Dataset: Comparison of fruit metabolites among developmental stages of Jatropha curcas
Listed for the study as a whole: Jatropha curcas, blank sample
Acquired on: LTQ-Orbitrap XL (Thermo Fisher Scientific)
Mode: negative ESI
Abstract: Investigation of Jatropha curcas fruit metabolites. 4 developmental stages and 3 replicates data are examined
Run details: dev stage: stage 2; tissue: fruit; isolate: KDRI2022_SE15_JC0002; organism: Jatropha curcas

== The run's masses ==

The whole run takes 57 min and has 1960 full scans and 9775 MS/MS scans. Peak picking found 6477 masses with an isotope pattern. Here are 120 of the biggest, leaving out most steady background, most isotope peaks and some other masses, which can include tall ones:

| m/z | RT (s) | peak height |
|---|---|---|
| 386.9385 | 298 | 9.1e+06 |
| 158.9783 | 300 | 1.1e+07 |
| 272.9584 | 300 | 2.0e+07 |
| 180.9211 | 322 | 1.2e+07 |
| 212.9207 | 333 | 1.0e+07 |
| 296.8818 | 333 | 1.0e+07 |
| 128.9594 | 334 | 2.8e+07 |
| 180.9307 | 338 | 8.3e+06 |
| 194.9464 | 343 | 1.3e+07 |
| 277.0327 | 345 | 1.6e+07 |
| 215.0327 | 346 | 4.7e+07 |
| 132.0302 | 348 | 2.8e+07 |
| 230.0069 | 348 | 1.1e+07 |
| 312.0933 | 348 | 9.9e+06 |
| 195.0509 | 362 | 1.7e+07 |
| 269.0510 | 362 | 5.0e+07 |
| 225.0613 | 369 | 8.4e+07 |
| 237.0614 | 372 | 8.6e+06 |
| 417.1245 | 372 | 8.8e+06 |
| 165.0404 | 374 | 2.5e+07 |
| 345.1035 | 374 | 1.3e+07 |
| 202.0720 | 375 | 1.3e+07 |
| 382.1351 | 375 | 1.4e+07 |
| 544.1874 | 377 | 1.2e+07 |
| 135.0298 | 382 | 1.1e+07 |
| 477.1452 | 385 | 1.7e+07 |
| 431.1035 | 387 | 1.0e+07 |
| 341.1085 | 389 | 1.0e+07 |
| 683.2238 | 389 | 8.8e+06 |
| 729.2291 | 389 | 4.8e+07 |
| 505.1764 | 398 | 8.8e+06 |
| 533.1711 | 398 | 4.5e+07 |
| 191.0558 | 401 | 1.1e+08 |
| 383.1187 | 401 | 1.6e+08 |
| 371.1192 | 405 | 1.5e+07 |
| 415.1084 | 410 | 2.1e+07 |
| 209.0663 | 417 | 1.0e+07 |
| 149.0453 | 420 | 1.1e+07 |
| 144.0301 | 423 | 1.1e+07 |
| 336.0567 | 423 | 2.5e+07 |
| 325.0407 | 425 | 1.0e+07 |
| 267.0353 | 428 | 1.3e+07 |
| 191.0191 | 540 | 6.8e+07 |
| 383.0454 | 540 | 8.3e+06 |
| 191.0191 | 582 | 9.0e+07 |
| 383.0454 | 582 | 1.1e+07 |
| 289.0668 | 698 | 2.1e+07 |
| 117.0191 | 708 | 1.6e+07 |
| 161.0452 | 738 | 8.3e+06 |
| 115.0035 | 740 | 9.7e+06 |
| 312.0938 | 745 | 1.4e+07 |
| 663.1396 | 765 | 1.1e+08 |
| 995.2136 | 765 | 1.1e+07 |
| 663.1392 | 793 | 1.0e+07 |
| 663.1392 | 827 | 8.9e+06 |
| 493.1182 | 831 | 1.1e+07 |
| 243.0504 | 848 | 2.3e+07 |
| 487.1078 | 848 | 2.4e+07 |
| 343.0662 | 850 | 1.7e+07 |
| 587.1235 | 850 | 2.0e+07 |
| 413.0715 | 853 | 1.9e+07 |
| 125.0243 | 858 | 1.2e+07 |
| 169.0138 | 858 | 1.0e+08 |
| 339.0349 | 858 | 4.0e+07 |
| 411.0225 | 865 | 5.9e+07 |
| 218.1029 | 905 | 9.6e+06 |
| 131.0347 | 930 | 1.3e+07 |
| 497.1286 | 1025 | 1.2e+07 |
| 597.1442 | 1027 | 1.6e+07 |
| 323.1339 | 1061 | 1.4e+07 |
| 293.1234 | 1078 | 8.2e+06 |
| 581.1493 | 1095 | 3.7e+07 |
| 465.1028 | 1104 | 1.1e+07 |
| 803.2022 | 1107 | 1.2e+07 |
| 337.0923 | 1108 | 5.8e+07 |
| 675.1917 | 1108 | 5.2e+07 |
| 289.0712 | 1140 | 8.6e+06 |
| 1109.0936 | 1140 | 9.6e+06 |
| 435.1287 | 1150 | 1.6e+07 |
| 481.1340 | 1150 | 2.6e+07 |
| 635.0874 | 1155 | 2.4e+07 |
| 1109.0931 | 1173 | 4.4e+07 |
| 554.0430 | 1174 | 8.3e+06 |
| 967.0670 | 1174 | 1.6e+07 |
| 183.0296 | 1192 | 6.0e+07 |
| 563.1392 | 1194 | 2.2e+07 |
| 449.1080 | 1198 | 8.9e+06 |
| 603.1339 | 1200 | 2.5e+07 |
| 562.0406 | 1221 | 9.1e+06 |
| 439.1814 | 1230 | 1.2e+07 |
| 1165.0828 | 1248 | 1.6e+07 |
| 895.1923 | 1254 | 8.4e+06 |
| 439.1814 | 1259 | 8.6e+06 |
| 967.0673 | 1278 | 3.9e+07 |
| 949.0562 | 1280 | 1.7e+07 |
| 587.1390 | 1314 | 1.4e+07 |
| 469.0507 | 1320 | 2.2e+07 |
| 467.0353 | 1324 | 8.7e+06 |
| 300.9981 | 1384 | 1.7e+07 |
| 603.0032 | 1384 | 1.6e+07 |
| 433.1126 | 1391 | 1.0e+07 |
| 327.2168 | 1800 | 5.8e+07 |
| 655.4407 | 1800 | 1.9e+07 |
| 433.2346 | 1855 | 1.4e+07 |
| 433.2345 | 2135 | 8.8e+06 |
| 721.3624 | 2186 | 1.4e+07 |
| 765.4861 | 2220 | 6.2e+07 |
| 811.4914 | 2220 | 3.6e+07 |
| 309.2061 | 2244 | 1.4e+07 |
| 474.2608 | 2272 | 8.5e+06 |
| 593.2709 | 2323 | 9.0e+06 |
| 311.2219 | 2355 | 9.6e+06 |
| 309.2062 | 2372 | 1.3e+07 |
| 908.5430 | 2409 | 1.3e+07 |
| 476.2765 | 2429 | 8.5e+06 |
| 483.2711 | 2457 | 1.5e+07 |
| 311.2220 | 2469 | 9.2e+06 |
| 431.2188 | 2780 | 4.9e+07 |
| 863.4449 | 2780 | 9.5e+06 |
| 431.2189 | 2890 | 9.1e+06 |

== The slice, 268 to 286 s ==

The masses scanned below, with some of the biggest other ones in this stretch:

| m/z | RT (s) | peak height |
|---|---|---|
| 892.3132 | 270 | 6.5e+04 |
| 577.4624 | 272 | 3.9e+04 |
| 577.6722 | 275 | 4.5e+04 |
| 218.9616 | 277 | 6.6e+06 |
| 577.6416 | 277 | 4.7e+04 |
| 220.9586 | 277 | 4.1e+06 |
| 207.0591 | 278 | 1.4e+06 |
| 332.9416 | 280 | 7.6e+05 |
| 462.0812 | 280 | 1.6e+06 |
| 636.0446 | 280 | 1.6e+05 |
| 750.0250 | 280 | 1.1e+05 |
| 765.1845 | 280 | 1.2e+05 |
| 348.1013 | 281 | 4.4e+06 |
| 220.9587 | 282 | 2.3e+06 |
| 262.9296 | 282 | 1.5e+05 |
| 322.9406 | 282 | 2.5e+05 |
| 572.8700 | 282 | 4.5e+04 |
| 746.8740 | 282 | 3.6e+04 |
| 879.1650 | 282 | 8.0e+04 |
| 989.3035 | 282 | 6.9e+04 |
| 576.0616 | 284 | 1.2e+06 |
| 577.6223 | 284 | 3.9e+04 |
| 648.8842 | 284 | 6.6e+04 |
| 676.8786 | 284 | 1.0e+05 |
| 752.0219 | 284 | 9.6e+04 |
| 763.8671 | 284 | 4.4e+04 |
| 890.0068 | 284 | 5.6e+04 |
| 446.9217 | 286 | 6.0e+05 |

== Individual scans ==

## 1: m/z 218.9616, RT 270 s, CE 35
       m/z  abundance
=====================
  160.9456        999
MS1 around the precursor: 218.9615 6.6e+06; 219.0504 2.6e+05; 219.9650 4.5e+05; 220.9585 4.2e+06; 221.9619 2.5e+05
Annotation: Ion formula probably C8H5Cl2O3-. A better scan would help confirm this. Some main peaks are unassigned, so the spectrum may be mixed.

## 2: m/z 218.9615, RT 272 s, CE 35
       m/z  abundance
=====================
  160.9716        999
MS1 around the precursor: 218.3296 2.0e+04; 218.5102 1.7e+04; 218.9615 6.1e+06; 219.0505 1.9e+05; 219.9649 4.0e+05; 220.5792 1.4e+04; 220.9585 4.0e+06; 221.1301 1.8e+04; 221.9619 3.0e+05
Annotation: Ion formula probably C8H5Cl2O3-. Some main peaks are unassigned, so the spectrum may be mixed.

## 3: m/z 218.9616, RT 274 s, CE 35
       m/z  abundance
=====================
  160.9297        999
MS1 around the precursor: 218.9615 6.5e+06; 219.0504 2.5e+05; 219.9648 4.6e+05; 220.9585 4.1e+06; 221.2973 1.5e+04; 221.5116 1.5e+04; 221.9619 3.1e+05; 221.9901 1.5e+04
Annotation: Composition C8H5Cl2O3-; not identified further. A better scan would help confirm this. Some main peaks are unassigned, so the spectrum may be mixed.

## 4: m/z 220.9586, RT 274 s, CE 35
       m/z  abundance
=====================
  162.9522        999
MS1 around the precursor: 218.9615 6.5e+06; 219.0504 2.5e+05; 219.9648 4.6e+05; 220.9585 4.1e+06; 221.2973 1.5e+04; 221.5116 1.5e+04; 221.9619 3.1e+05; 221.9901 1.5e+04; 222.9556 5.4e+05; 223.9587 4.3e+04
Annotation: Composition C8H5Cl2O3-; not identified further. The selected precursor is its M+2 isotope peak.

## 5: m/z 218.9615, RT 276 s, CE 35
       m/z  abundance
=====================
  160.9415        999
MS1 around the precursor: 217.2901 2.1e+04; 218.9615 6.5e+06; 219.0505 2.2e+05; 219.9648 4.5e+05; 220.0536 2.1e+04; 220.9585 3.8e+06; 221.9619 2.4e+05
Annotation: Composition C8H5Cl2O3-; not identified further. A better scan would help confirm this. Some main peaks are unassigned, so the spectrum may be mixed.

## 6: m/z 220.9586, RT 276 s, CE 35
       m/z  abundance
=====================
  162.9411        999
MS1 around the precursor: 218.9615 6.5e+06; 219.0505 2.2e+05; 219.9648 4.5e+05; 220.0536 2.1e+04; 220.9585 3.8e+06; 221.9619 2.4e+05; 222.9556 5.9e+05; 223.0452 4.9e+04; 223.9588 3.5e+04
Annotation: Ion formula probably C8H5Cl2O3-. The selected precursor is its M+2 isotope peak.

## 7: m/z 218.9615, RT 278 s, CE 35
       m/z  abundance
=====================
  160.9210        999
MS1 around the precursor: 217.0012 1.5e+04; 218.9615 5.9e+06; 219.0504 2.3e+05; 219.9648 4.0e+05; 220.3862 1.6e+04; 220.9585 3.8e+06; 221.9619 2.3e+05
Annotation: Ion formula probably C8H5Cl2O3-. A better scan would help confirm this. Some main peaks are unassigned, so the spectrum may be mixed.

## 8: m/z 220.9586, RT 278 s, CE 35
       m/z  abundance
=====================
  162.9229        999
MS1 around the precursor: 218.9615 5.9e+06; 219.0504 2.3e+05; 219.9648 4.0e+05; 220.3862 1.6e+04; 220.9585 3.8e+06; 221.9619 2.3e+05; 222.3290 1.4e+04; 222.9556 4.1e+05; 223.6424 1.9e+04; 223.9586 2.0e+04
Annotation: Ion formula probably C8H5Cl2O3-. The selected precursor is its M+2 isotope peak.

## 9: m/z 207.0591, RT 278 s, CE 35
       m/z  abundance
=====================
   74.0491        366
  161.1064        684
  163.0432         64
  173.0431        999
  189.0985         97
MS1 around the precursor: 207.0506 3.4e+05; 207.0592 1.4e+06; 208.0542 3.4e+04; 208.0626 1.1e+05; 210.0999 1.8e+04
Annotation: Ion formula probably C10H11N2OS-. Possibly formed in the source. Some main peaks are unassigned, so the spectrum may be mixed.

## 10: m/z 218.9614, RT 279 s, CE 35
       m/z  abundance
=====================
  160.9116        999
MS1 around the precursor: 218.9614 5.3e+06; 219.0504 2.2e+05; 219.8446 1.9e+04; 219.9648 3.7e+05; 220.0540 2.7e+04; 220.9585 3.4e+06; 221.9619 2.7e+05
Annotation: Ion formula probably C8H5Cl2O3-. A better scan would help confirm this. Some main peaks are unassigned, so the spectrum may be mixed.

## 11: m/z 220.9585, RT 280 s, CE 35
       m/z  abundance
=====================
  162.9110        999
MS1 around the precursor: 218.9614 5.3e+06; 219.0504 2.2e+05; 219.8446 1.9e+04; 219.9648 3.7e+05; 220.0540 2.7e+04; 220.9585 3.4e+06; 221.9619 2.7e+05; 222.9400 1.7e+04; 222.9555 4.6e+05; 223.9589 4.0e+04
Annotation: Ion formula probably C8H5Cl2O3-. The selected precursor is its M+2 isotope peak.

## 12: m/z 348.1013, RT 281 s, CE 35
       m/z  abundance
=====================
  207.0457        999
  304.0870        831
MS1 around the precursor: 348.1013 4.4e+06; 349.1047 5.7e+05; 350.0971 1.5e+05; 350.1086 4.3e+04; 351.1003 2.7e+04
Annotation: [M-H]- of C16H19N3O4S; a weak lead is Ampicillin, CC1(C)SC2C(NC(=O)C(N)c3ccccc3)C(=O)N2C1C(=O)O or something close to it. A better scan would help confirm this.

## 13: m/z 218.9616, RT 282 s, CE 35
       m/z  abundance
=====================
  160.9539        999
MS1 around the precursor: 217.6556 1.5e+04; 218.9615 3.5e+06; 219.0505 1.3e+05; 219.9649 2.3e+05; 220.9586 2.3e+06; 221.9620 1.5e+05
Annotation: Composition C8H5Cl2O3-; not identified further. A better scan would help confirm this. Some main peaks are unassigned, so the spectrum may be mixed.

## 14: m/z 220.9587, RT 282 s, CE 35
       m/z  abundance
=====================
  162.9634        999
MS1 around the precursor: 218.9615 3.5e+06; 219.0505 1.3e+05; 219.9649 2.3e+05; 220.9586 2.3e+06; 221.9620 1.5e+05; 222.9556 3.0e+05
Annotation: Composition C8H5Cl2O3-; not identified further. The selected precursor is its M+2 isotope peak.

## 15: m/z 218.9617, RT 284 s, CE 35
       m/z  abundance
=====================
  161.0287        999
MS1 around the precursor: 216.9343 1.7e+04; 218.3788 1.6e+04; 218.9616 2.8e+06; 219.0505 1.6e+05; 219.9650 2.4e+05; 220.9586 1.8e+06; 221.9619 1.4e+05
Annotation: Ion formula probably C8H5Cl2O3-. A better scan would help confirm this. Some main peaks are unassigned, so the spectrum may be mixed.

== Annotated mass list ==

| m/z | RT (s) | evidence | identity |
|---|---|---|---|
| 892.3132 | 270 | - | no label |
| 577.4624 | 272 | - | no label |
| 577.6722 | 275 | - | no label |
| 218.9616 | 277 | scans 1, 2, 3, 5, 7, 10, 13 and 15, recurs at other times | tentatively C8H5Cl2O3- (the spectrum may be mixed) (perhaps background, or a peak's tail) |
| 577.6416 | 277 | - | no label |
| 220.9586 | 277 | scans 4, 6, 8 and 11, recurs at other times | perhaps an isotope peak of C8H5Cl2O3- (perhaps background, or a peak's tail) |
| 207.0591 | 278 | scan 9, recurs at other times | tentatively C10H11N2OS- (the spectrum may be mixed) (perhaps background, or a peak's tail) |
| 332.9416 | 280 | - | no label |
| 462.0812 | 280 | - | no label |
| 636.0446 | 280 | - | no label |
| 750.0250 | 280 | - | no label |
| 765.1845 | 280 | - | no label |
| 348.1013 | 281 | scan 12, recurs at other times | tentatively Ampicillin or an isomer, C16H19N3O4S [M-H]- (perhaps background, or a peak's tail) |
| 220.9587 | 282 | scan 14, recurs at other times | perhaps an isotope peak of C8H5Cl2O3- (perhaps background, or a peak's tail) |
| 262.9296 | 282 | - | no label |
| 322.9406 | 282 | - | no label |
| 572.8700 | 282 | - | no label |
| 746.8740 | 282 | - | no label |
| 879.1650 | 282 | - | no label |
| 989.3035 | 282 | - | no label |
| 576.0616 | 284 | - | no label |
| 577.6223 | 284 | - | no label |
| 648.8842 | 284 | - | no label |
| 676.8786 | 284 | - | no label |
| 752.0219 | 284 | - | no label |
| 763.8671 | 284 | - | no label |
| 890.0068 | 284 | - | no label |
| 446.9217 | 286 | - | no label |